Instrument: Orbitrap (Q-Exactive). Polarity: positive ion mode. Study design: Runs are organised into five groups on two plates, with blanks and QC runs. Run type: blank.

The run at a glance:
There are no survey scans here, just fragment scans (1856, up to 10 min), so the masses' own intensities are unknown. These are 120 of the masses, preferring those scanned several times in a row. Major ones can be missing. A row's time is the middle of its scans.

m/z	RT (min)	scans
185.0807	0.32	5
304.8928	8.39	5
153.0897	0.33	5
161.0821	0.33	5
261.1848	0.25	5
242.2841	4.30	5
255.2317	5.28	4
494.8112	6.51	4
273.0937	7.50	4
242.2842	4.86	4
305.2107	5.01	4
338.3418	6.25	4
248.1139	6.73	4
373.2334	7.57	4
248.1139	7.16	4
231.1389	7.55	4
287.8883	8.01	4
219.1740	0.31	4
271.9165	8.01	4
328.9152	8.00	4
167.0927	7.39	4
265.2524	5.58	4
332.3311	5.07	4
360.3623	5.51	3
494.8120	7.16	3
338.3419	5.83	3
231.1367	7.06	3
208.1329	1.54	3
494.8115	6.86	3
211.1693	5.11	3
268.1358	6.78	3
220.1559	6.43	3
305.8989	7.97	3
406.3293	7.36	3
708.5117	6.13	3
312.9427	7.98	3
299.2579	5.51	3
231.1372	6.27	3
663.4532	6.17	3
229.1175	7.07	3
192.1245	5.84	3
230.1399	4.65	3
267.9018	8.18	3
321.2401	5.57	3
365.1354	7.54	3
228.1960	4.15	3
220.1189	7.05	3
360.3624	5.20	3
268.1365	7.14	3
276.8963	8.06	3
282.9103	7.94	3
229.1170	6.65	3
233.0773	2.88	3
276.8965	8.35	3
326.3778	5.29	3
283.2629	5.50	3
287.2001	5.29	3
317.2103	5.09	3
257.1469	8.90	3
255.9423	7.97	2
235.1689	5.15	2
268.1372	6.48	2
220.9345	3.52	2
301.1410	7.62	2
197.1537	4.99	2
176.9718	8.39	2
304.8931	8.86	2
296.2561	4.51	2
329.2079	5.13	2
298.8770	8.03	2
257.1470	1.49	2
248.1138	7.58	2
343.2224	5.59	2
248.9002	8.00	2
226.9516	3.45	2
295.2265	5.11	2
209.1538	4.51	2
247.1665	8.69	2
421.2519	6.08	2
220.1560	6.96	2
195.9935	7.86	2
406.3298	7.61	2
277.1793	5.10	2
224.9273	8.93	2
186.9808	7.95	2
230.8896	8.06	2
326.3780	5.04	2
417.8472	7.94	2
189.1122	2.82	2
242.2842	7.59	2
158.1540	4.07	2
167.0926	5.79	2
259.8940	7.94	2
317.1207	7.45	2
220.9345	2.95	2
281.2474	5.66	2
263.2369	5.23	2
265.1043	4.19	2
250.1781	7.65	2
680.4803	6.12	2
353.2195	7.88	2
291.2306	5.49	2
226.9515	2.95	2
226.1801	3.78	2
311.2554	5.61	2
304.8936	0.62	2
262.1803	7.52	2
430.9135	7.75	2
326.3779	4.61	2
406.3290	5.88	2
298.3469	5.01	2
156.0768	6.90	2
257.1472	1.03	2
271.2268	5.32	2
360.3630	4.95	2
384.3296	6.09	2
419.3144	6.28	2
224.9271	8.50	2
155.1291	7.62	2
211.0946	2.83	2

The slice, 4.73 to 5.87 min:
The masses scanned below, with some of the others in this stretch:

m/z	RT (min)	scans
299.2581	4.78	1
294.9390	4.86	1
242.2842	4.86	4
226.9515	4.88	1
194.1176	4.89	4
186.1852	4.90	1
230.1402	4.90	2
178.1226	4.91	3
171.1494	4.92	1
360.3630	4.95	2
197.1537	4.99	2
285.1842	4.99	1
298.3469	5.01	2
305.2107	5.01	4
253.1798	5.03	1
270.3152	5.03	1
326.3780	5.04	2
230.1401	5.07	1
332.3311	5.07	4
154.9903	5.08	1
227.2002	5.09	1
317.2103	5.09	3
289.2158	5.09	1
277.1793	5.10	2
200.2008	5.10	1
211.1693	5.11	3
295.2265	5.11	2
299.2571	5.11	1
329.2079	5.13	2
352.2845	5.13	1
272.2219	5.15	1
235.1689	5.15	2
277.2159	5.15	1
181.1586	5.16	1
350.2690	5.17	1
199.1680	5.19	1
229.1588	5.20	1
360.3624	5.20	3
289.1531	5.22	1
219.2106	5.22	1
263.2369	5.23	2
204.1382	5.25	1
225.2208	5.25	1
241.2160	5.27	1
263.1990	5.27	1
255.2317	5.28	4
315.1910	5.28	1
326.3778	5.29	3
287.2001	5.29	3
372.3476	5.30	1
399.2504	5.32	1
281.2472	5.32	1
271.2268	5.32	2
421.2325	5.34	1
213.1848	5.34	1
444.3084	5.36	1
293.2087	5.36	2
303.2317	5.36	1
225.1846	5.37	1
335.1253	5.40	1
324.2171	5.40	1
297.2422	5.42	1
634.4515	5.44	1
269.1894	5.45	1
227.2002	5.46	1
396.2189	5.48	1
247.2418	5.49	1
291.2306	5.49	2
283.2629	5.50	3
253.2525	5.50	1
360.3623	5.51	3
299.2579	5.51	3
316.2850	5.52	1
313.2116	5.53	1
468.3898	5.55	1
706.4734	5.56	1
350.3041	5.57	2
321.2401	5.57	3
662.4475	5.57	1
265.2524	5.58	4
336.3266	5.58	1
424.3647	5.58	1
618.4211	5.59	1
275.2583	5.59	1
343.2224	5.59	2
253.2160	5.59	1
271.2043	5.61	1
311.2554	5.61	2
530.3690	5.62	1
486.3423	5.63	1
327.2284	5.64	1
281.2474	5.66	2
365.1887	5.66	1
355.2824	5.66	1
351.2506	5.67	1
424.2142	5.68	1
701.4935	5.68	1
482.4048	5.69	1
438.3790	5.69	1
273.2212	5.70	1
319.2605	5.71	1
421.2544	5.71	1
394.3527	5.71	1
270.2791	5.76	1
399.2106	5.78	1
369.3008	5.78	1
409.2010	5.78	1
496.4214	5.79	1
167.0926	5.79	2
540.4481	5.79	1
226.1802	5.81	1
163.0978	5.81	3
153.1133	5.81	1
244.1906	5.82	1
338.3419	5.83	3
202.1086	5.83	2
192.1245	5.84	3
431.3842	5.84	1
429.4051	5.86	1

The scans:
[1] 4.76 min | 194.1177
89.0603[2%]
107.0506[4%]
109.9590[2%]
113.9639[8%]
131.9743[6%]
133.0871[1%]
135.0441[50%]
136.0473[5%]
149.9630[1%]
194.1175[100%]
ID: Composition C11H16NO2+; not identified further.
Annotated peaks:
  194.1175: C11H16NO2+ (precursor)
  135.0441: C8H7O2+

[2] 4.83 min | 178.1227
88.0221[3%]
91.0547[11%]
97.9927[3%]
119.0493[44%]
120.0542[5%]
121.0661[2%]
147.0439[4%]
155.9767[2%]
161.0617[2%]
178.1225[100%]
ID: Composition C11H16NO+; not identified further.
Annotated peaks:
  178.1225: C11H16NO+ (precursor)
  121.0661: C8H9O+
  119.0493: C8H7O+
  91.0547: C7H7+

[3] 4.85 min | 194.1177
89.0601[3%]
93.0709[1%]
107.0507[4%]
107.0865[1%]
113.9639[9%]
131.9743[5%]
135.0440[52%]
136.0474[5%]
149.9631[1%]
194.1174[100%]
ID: Composition C11H16NO2+; not identified further.
Annotated peaks:
  194.1174: C11H16NO2+ (precursor)
  135.0440: C8H7O2+

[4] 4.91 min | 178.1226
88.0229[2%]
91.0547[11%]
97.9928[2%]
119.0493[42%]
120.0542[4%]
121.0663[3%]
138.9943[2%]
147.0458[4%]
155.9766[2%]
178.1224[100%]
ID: Composition C11H16NO+; not identified further.
Annotated peaks:
  178.1224: C11H16NO+ (precursor)
  119.0493: C8H7O+
  91.0547: C7H7+

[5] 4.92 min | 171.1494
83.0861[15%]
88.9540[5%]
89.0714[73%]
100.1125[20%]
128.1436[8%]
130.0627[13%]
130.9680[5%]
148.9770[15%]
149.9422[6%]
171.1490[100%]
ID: Likely formula C9H18N2O ([M+H]+, ion C9H19N2O+).
Possible structures for C9H18N2O [M+H]+ (probability):
  13% 1-Cyclohexyl-3-ethylurea, CCNC(=O)NC1CCCCC1
  87% not listed
Annotated peaks:
  171.1490: C9H19N2O+ (precursor)
  128.1436: C8H18N+
  100.1125: C6H14N+
  89.0714: C3H9N2O+
  83.0861: C6H11+

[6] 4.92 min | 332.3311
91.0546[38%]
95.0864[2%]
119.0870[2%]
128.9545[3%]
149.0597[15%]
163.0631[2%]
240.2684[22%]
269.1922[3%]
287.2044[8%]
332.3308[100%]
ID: Composition C23H42N+; not identified further.
Annotated peaks:
  332.3308: C23H42N+ (precursor)
  240.2684: C16H34N+
  95.0864: C7H11+
  91.0546: C7H7+

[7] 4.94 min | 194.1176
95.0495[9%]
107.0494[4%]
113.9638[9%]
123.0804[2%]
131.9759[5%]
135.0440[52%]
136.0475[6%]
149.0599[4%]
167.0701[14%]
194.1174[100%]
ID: Composition C11H16NO2+; not identified further.
Annotated peaks:
  194.1174: C11H16NO2+ (precursor)
  149.0599: C9H9O2+
  135.0440: C8H7O2+
  123.0804: C8H11O+
  107.0494: C7H7O+
  95.0495: C6H7O+

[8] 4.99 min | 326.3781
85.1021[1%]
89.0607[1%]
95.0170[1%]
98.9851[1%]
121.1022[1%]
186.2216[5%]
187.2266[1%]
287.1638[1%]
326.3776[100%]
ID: Composition C22H48N+; not identified further.
Annotated peaks:
  326.3776: C22H48N+ (precursor)
  186.2216: C12H28N+
  85.1021: C6H13+

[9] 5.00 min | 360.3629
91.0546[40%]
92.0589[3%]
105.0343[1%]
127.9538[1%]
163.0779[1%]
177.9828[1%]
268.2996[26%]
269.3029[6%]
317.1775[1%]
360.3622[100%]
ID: [M]+ of C25H46N: Cetalkonium, CCCCCCCCCCCCCCCC[N+](C)(C)Cc1ccccc1, or an isomer much like it.
Possible structures for C25H46N [M]+ (probability):
  48% Cetalkonium, CCCCCCCCCCCCCCCC[N+](C)(C)Cc1ccccc1
  52% not listed
Annotated peaks:
  360.3622: C25H46N+ (precursor)
  91.0546: C7H7+

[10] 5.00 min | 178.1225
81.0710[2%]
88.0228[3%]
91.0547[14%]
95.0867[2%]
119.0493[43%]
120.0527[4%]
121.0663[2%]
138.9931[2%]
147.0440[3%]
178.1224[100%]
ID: Composition C11H16NO+; not identified further.
Annotated peaks:
  178.1224: C11H16NO+ (precursor)
  119.0493: C8H7O+
  95.0867: C7H11+
  91.0547: C7H7+
  81.0710: C6H9+

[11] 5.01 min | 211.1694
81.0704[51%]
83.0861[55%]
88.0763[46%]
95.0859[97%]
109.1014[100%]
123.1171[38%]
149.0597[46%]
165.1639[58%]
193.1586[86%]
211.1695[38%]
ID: Composition C13H23O2+; not identified further.
Annotated peaks:
  211.1695: C13H23O2+ (precursor)
  193.1586: C13H21O+
  165.1639: C12H21+
  123.1171: C9H15+
  109.1014: C8H13+
  95.0859: C7H11+
  83.0861: C6H11+
  81.0704: C6H9+

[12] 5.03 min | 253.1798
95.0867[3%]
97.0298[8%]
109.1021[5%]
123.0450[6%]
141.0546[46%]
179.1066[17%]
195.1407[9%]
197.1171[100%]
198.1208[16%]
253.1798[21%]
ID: Likely formula C15H24O3 ([M+H]+, ion C15H25O3+).
Annotated peaks:
  253.1798: C15H25O3+ (precursor)
  197.1171: C11H17O3+
  179.1066: C11H15O2+
  141.0546: C7H9O3+
  123.0450: C7H7O2+
  109.1021: C8H13+

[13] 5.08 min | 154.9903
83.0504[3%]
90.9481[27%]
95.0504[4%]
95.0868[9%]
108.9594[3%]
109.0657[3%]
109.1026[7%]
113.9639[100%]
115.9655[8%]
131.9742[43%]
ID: Probably not a sample metabolite as such: iron adduct ion, FeC4H7N2O+.

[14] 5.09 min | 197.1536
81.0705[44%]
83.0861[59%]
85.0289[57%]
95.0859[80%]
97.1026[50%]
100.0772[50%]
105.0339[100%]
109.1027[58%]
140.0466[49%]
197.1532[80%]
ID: Composition C12H21O2+; not identified further. A better scan would help confirm this.

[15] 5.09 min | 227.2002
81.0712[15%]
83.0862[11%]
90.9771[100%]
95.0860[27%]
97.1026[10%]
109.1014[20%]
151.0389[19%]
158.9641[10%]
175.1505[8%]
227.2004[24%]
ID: Composition C14H27O2+; not identified further. A better scan would help confirm this. Much of the strong signal is not assigned to this ion.

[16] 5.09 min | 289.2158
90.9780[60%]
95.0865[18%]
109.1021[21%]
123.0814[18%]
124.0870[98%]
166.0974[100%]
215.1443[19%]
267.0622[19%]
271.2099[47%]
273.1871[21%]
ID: By mass alone: 123.0814 C8H11O+.

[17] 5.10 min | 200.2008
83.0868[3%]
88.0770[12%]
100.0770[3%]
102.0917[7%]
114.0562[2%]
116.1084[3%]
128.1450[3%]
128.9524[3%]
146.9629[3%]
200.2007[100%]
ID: Composition C12H26NO+; not identified further. A better scan would help confirm this.

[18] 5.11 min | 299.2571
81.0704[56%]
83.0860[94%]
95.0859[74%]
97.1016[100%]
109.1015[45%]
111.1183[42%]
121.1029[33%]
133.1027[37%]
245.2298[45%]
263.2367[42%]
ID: Likely formula C18H34O3 ([M+H]+, ion C18H35O3+). A better scan would help confirm this.
Annotated peaks:
  109.1015: C8H13+
  97.1016: C7H13+
  95.0859: C7H11+
  83.0860: C6H11+
  81.0704: C6H9+

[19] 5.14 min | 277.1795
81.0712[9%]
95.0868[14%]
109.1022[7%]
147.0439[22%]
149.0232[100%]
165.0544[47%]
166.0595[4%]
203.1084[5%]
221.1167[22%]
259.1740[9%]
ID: [M+H]+ of C17H24O3; best candidate, uncertain: 3,5-Di-tert-butyl-4-hydroxycinnamic acid, (E)-, CC(C)(C)c1cc(C=CC(=O)O)cc(C(C)(C)C)c1O. A better scan would help confirm this.
Possible structures for C17H24O3 [M+H]+ (probability):
  67% 3,5-Di-tert-butyl-4-hydroxycinnamic acid, (E)-, CC(C)(C)c1cc(C=CC(=O)O)cc(C(C)(C)C)c1O
  33% not listed
Annotated peaks:
  165.0544: C9H9O3+
  149.0232: C8H5O3+
  147.0439: C9H7O2+
  109.1022: C8H13+
  95.0868: C7H11+

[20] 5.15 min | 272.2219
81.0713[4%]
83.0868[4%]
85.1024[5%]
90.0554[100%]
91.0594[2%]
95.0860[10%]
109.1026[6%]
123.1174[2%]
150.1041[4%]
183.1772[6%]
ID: [M+H]+ of C15H29NO3; a weak lead is N-Dodecanoyl-N-methylglycine, CCCCCCCCCCCC(=O)N(C)CC(=O)O or something close to it. Likely class: Carboxylic acids and derivatives. A better scan would help confirm this.
Annotated peaks:
  95.0860: C7H11+
  90.0554: C3H8NO2+
  85.1024: C6H13+

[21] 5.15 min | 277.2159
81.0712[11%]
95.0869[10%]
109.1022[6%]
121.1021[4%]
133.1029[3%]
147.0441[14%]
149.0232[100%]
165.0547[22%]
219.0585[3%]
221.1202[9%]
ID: Composition C18H29O2+; not identified further. A better scan would help confirm this. Much of the strong signal is not assigned to this ion.

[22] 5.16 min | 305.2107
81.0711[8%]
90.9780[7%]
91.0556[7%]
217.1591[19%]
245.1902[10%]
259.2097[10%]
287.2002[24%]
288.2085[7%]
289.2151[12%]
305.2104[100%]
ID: Composition C19H29O3+; not identified further.

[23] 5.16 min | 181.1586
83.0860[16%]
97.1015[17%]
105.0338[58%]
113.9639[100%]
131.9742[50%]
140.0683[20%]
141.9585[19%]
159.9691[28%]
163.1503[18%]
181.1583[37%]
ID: Composition C12H21O+; not identified further. Much of the strong signal is not assigned to this ion.

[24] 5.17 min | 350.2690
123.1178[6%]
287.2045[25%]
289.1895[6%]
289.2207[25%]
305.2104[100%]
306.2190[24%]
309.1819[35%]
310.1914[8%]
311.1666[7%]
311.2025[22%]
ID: Ion formula probably C21H36NO3+.

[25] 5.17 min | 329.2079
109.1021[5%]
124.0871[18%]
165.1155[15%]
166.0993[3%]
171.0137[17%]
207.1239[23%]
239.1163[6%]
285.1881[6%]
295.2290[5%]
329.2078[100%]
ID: By mass alone: 124.0871 C6H10N3+.

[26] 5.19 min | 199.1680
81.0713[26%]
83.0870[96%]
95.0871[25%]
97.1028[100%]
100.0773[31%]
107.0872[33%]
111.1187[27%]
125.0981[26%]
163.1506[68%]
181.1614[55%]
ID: Unassigned.

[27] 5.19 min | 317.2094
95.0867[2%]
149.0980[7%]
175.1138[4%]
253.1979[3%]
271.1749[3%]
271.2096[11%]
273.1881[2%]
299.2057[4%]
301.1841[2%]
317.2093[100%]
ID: Ion formula probably C18H30NaO3+. A better scan would help confirm this.

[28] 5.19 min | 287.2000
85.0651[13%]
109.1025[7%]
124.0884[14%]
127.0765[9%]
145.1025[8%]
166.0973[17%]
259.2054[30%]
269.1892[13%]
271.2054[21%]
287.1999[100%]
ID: Composition C19H27O2+; not identified further. A better scan would help confirm this.

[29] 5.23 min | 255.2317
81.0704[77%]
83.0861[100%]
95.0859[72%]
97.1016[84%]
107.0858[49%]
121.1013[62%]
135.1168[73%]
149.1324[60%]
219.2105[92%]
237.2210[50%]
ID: Composition C16H31O2+; not identified further.
Annotated peaks:
  219.2105: C16H27+
  135.1168: C10H15+
  121.1013: C9H13+
  107.0858: C8H11+
  97.1016: C7H13+
  95.0859: C7H11+
  83.0861: C6H11+
  81.0704: C6H9+

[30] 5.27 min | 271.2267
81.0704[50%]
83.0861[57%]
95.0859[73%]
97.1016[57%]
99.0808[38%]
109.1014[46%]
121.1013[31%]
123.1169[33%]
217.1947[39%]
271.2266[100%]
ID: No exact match. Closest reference: 12-Hydroxy lauric acid, O=C(O)CCCCCCCCCCCO ([M+H]+ 217.1798), shifted by +54.0470 (+C4H6). Ion C16H31O3+, neutral C16H30O3. The formula is firmer than the structure.
Annotated peaks:
  271.2266: C16H31O3+ (precursor)
  123.1169: C9H15+
  121.1013: C9H13+
  109.1014: C8H13+
  99.0808: C6H11O+
  97.1016: C7H13+
  95.0859: C7H11+
  83.0861: C6H11+
  81.0704: C6H9+

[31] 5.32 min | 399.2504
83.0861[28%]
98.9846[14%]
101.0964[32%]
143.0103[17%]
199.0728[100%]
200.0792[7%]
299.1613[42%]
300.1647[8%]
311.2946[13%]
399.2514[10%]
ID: C18H39O7P, seen as [M+H]+; assigned to Tri(butoxyethyl)phosphate, CCCCOCCOP(=O)(OCCOCCCC)OCCOCCCC. Likely class: Organic phosphoric acids and derivatives.
Possible structures for C18H39O7P [M+H]+ (probability):
  92% Tri(butoxyethyl)phosphate, CCCCOCCOP(=O)(OCCOCCCC)OCCOCCCC
  8% not listed
Annotated peaks:
  399.2514: C18H40O7P+ (precursor)
  199.0728: C6H16O5P+
  143.0103: C2H8O5P+
  101.0964: C6H13O+
  98.9846: H4O4P+
  83.0861: C6H11+

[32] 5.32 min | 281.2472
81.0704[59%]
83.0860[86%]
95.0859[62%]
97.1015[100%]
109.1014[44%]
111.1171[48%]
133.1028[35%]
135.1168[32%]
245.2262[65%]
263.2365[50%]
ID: Composition C18H33O2+; not identified further. Likely class: Fatty Acyls.
Annotated peaks:
  135.1168: C10H15+
  111.1171: C8H15+
  109.1014: C8H13+
  97.1015: C7H13+
  95.0859: C7H11+
  83.0860: C6H11+
  81.0704: C6H9+

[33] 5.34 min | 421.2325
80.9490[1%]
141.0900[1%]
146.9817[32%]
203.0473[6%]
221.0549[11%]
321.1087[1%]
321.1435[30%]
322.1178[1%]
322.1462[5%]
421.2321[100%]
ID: Elutes with scan 31, and the two masses fit one molecule, C18H39O7P, as [M+H]+ there and [M+Na]+ here. The ion is then C18H39NaO7P+.
Possible structures for C18H39O7P [M+Na]+ (probability):
  17% Tri(butoxyethyl)phosphate, CCCCOCCOP(=O)(OCCOCCCC)OCCOCCCC
  83% not listed
Annotated peaks:
  421.2321: C18H39NaO7P+ (precursor)
  321.1087: C11H23NaO7P+
  221.0549: C6H15NaO5P+
  146.9817: C2H5NaO4P+

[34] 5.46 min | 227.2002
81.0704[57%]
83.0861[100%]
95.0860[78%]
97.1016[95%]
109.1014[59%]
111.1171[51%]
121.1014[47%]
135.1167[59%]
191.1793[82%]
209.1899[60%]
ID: Likely formula C14H26O2 ([M+H]+, ion C14H27O2+).
Possible structures (probability):
  25% delta-Tetradecalactone, CCCCCCCCCC1CCCC(=O)O1 as [M+H]+
  7% gamma-Tetradecalactone, CCCCCCCCCCC1CCC(=O)O1 as [M+H]+
  6% hydroxytetradecanoate, CCCCCCCCCCCC(O)CC(=O)O as [M+H-H2O]+
  62% not listed
Annotated peaks:
  209.1899: C14H25O+
  191.1793: C14H23+
  121.1014: C9H13+
  111.1171: C8H15+
  109.1014: C8H13+
  97.1016: C7H13+
  95.0860: C7H11+
  83.0861: C6H11+
  81.0704: C6H9+

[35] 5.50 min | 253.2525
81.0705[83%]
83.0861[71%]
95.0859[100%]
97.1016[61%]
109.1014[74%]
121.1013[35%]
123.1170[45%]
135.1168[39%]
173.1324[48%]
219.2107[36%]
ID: Composition C17H33O+; not identified further.
Annotated peaks:
  219.2107: C16H27+
  135.1168: C10H15+
  123.1170: C9H15+
  121.1013: C9H13+
  109.1014: C8H13+
  97.1016: C7H13+
  95.0859: C7H11+
  83.0861: C6H11+
  81.0705: C6H9+

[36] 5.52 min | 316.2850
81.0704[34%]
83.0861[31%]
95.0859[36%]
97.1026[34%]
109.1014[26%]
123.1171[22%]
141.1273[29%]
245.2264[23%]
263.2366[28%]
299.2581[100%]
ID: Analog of Heptadecanoyl Ethanolamide (CCCCCCCCCCCCCCCCC(=O)NCCO); mass difference +1.9793, +O -CH2. That gives C18H37NO3 ([M+H]+). The link is tentative.
Annotated peaks:
  299.2581: C18H35O3+
  245.2264: C18H29+
  123.1171: C9H15+
  109.1014: C8H13+
  95.0859: C7H11+
  83.0861: C6H11+
  81.0704: C6H9+

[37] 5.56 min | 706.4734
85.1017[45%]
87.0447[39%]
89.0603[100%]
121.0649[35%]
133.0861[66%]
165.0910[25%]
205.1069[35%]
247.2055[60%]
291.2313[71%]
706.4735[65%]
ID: Likely formula C36H64O12 ([M+NH4]+, ion C36H68NO12+).
Possible structures for C36H64O12 [M+NH4]+ (probability):
  25% CCCCCCCCCc1ccc(OCCOCCOCCOCCOCCOCCOCCOCCOCCOCCC(=O)O)cc1
  4% CCCCCCCCCc1ccc(OCCOCCOCCOCCOCCOCCOCCOCCOCCOCC(=O)OC)cc1
  71% not listed
Annotated peaks:
  706.4735: C36H68NO12+ (precursor)
  247.2055: C17H27O+
  205.1069: C9H17O5+
  165.0910: C10H13O2+
  133.0861: C6H13O3+
  121.0649: C8H9O+
  89.0603: C4H9O2+
  87.0447: C4H7O2+
  85.1017: C6H13+

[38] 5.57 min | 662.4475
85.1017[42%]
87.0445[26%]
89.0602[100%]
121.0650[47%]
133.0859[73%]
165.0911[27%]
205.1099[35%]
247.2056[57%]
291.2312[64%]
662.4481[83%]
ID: Composition C34H64NO11+; not identified further.
Annotated peaks:
  662.4481: C34H64NO11+ (precursor)
  247.2056: C17H27O+
  205.1099: C12H15NO2+•
  165.0911: C10H13O2+
  133.0859: C6H13O3+
  121.0650: C8H9O+
  89.0602: C4H9O2+
  87.0445: C4H7O2+
  85.1017: C6H13+

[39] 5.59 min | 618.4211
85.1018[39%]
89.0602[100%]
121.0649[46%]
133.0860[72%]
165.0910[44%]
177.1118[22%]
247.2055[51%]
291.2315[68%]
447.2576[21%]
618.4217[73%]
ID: Likely formula C32H56O10 ([M+NH4]+, ion C32H60NO10+).
Annotated peaks:
  618.4217: C32H60NO10+ (precursor)
  247.2055: C17H27O+
  177.1118: C8H17O4+
  165.0910: C10H13O2+
  133.0860: C6H13O3+
  121.0649: C8H9O+
  89.0602: C4H9O2+
  85.1018: C6H13+

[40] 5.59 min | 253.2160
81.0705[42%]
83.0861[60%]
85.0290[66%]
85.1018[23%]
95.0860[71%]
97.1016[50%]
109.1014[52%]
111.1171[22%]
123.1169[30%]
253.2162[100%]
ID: Composition C16H29O2+; not identified further.
Annotated peaks:
  253.2162: C16H29O2+ (precursor)
  123.1169: C9H15+
  111.1171: C8H15+
  109.1014: C8H13+
  97.1016: C7H13+
  95.0860: C7H11+
  85.1018: C6H13+
  85.0290: C4H5O2+
  83.0861: C6H11+
  81.0705: C6H9+

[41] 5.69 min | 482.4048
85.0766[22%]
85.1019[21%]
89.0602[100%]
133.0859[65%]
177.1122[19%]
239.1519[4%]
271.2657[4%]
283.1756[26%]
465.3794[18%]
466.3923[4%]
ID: Likely formula C25H52O7 ([M+NH4]+, ion C25H56NO7+).
Annotated peaks:
  465.3794: C25H53O7+
  283.1756: C12H27O7+
  85.1019: C6H13+

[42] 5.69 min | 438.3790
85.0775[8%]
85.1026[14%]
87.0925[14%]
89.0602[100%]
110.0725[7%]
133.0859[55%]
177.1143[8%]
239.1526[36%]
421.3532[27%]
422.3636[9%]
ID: Likely formula C23H48O6 ([M+NH4]+, ion C23H52NO6+).
Annotated peaks:
  421.3532: C23H49O6+

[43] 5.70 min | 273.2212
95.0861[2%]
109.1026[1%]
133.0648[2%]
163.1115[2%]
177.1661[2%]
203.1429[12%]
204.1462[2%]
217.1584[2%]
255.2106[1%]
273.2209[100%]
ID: Likely formula C19H28O ([M+H]+, ion C19H29O+).
Annotated peaks:
  273.2209: C19H29O+ (precursor)
  255.2106: C19H27+
  217.1584: C15H21O+
  203.1429: C14H19O+
  163.1115: C11H15O+
  133.0648: C9H9O+
  95.0861: C7H11+

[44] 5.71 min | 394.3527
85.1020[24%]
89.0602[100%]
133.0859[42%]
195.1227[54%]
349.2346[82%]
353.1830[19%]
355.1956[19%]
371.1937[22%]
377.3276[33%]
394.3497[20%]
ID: Likely formula C21H44O5 ([M+NH4]+, ion C21H48NO5+).
Possible structures for C21H44O5 [M+NH4]+ (probability):
  21% 2-[2-[2-(2-tridecoxyethoxy)ethoxy]ethoxy]ethanol, CCCCCCCCCCCCCOCCOCCOCCOCCO
  79% not listed
Annotated peaks:
  394.3497: C21H48NO5+ (precursor)
  377.3276: C21H45O5+
  195.1227: C8H19O5+
  85.1020: C6H13+

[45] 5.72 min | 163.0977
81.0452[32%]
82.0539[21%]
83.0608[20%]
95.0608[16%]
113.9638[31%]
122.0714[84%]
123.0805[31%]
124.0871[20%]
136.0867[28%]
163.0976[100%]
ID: Composition C8H11N4+; not identified further.
Annotated peaks:
  163.0976: C8H11N4+ (precursor)
  136.0867: C7H10N3+
  124.0871: C6H10N3+
  123.0805: C6H9N3+•
  122.0714: C6H8N3+
  95.0608: C5H7N2+
  83.0608: C4H7N2+
  81.0452: C4H5N2+

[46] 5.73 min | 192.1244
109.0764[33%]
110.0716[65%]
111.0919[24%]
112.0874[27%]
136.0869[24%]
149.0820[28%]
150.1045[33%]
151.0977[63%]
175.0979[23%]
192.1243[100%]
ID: Composition C9H14N5+; not identified further.
Annotated peaks:
  192.1243: C9H14N5+ (precursor)
  175.0979: C9H11N4+
  151.0977: C7H11N4+
  149.0820: C7H9N4+
  136.0869: C7H10N3+
  112.0874: C5H10N3+
  111.0919: C6H11N2+
  110.0716: C5H8N3+
  109.0764: C6H9N2+

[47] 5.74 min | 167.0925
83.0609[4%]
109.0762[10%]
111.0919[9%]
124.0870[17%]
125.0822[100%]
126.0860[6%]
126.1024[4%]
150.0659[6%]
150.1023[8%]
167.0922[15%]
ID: Composition C7H11N4O+; not identified further. Likely class: Organonitrogen compounds.
Annotated peaks:
  167.0922: C7H11N4O+ (precursor)
  150.0659: C7H8N3O+
  125.0822: C5H9N4+
  124.0870: C6H10N3+
  111.0919: C6H11N2+
  109.0762: C6H9N2+
  83.0609: C4H7N2+

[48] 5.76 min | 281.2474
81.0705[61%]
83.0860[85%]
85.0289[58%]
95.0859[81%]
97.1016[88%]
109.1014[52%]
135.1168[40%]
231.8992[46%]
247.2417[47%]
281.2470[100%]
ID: Composition C18H33O2+; not identified further.
Annotated peaks:
  281.2470: C18H33O2+ (precursor)
  135.1168: C10H15+
  109.1014: C8H13+
  97.1016: C7H13+
  95.0859: C7H11+
  85.0289: C4H5O2+
  83.0860: C6H11+
  81.0705: C6H9+

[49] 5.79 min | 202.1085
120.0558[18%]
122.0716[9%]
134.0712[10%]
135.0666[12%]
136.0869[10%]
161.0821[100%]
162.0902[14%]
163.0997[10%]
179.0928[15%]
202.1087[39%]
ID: Composition C10H12N5+; not identified further.
Annotated peaks:
  202.1087: C10H12N5+ (precursor)
  162.0902: C8H10N4+•
  161.0821: C8H9N4+
  136.0869: C7H10N3+
  135.0666: C6H7N4+
  134.0712: C7H8N3+
  122.0716: C6H8N3+
  120.0558: C6H6N3+

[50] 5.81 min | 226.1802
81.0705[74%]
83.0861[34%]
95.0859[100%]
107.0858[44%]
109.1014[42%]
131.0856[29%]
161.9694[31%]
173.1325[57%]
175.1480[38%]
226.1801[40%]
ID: Composition C13H24NO2+; not identified further.
Annotated peaks:
  226.1801: C13H24NO2+ (precursor)
  173.1325: C13H17+
  131.0856: C10H11+
  109.1014: C8H13+
  107.0858: C8H11+
  95.0859: C7H11+
  83.0861: C6H11+
  81.0705: C6H9+

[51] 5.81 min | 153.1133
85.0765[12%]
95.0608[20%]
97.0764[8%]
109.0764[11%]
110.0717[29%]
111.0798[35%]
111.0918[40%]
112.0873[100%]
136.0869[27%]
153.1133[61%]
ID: Composition C7H13N4+; not identified further.
Annotated peaks:
  153.1133: C7H13N4+ (precursor)
  136.0869: C7H10N3+
  112.0873: C5H10N3+
  111.0918: C6H11N2+
  110.0717: C5H8N3+
  109.0764: C6H9N2+
  97.0764: C5H9N2+
  95.0608: C5H7N2+
  85.0765: C4H9N2+

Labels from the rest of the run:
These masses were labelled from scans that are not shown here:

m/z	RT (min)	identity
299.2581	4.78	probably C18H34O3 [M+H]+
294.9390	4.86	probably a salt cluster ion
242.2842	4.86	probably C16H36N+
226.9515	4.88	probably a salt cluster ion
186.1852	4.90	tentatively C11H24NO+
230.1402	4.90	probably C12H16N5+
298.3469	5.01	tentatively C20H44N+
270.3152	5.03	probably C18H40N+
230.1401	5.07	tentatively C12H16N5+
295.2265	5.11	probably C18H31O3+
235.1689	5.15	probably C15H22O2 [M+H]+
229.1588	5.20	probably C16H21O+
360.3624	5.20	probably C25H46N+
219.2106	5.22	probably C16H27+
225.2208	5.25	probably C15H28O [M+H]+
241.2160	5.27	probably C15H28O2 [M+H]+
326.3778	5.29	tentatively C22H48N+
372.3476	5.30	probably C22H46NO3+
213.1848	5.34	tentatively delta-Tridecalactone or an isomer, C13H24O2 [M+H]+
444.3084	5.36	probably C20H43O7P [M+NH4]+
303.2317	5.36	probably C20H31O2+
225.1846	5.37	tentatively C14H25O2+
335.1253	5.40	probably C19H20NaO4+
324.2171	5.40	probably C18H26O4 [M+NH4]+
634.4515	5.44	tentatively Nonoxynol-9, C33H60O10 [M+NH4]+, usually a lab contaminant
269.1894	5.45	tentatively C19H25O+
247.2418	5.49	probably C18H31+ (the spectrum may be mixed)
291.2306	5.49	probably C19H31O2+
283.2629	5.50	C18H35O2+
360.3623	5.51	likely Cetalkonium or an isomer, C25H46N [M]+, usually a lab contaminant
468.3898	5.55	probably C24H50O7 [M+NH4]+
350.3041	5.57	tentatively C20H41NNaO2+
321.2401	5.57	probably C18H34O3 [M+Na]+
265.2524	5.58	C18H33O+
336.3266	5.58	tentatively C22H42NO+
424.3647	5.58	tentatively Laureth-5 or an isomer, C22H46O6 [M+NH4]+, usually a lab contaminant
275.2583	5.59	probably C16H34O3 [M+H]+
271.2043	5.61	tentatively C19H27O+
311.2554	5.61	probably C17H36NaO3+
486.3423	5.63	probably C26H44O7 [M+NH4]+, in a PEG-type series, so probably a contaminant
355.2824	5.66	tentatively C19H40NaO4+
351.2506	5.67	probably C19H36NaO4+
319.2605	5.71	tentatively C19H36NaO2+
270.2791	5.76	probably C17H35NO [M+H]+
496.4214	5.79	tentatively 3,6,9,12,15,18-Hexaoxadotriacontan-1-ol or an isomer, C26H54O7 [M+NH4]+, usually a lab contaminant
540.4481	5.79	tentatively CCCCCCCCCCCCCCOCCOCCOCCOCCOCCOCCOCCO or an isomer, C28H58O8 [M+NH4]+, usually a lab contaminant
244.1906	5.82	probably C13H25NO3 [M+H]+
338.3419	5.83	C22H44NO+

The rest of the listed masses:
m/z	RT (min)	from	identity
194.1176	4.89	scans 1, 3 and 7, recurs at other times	C11H16NO2+ (perhaps background, or a peak's tail)
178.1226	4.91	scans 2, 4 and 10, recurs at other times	C11H16NO+ (perhaps background, or a peak's tail)
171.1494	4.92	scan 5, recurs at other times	probably C9H18N2O [M+H]+ (perhaps background, or a peak's tail)
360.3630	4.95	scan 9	Cetalkonium or an isomer, C25H46N [M]+, usually a lab contaminant
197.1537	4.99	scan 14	probably C12H21O2+
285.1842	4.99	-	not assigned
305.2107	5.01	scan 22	probably C19H29O3+
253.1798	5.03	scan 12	probably C15H24O3 [M+H]+
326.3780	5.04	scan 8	C22H48N+
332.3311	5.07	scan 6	C23H42N+
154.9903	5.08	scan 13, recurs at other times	probably an iron adduct ion (perhaps background, or a peak's tail)
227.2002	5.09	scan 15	probably C14H27O2+ (the spectrum may be mixed)
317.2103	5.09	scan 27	tentatively C18H30NaO3+
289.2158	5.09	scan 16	not assigned
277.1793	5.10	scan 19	tentatively 3,5-Di-tert-butyl-4-hydroxycinnamic acid, (E)-, C17H24O3 [M+H]+, usually a lab contaminant
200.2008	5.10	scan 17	probably C12H26NO+
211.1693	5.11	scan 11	C13H23O2+
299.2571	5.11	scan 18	probably C18H34O3 [M+H]+
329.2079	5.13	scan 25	not assigned
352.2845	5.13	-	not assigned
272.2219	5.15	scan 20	tentatively N-Dodecanoyl-N-methylglycine or an isomer, C15H29NO3 [M+H]+, usually a lab contaminant
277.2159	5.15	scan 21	probably C18H29O2+ (the spectrum may be mixed)
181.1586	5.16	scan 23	probably C12H21O+ (the spectrum may be mixed)
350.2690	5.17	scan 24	tentatively C21H36NO3+
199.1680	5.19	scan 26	not assigned
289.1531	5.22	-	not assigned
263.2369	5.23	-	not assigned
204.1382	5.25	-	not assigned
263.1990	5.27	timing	probably [M+Na]+ of the molecule that gives 241.2160 (C15H28O2)
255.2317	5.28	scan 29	C16H31O2+
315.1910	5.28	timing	probably [M+2Na-H]+ of the molecule that gives 271.2268 (C16H30O3)
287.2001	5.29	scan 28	probably C19H27O2+
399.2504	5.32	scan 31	Tri(butoxyethyl)phosphate, C18H39O7P [M+H]+, usually a lab contaminant
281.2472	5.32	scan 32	C18H33O2+
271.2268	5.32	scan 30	probably C16H30O3 [M+H]+
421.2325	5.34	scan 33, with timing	probably [M+Na]+ of the molecule that gives 399.2504 (Tri(butoxyethyl)phosphate), usually a lab contaminant
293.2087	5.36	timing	probably [M+Na]+ of the molecule that gives 271.2268 (C16H30O3)
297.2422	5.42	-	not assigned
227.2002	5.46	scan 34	probably C14H26O2 [M+H]+
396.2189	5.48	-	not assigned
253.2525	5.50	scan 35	C17H33O+
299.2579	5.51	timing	probably [M+H-NH3]+ of the molecule that gives 316.2850 (C18H37NO3)
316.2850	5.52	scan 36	probably C18H37NO3 [M+H]+
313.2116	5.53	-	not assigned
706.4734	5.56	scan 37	probably C36H64O12 [M+NH4]+, in a PEG-type series, so probably a contaminant
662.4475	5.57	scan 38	C34H64NO11+, in a PEG-type series, so probably a contaminant
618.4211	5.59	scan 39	probably C32H56O10 [M+NH4]+, in a PEG-type series, so probably a contaminant
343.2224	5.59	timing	probably [M+2Na-H]+ of the molecule that gives 321.2401 (C18H34O3)
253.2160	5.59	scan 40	C16H29O2+
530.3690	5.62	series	probably a PEG-type polymer or detergent, in a series with steps of C2H4O
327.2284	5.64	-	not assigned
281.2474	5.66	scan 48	C18H33O2+
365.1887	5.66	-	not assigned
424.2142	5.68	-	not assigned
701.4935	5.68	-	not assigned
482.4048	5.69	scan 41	probably C25H52O7 [M+NH4]+
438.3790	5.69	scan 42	probably C23H48O6 [M+NH4]+
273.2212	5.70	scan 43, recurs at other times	probably C19H28O [M+H]+ (perhaps background, or a peak's tail)
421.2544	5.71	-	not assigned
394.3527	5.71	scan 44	probably C21H44O5 [M+NH4]+
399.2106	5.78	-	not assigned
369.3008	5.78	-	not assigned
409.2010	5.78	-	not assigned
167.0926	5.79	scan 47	C7H11N4O+
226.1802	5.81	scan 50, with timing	probably [M+H-H2O]+ of the molecule that gives 244.1906 (C13H25NO3)
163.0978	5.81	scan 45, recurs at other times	C8H11N4+ (perhaps background, or a peak's tail)
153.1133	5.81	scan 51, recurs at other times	C7H13N4+ (perhaps background, or a peak's tail)
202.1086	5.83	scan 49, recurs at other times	C10H12N5+ (perhaps background, or a peak's tail)
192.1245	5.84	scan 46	C9H14N5+
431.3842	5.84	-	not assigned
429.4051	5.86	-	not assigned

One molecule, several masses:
- At 5.27 min, 2 masses probably come from one molecule, C15H28O2: 241.2160 [M+H]+ and 263.1990 [M+Na]+.
- At 5.32 min, 2 masses probably come from one molecule, Tri(butoxyethyl)phosphate (C18H39O7P), usually a lab contaminant: 399.2504 [M+H]+ and 421.2325 [M+Na]+.
- At 5.32 min, 3 masses probably come from one molecule, C16H30O3: 271.2268 [M+H]+, 293.2087 [M+Na]+ and 315.1910 [M+2Na-H]+.
- At 5.52 min, 2 masses probably come from one molecule, C18H37NO3: 316.2850 [M+H]+ and 299.2579 [M+H-NH3]+.
- At 5.57 min, 2 masses probably come from one molecule, C18H34O3: 321.2401 [M+Na]+ and 343.2224 [M+2Na-H]+.
- At 5.82 min, 2 masses probably come from one molecule, C13H25NO3: 244.1906 [M+H]+ and 226.1802 [M+H-H2O]+.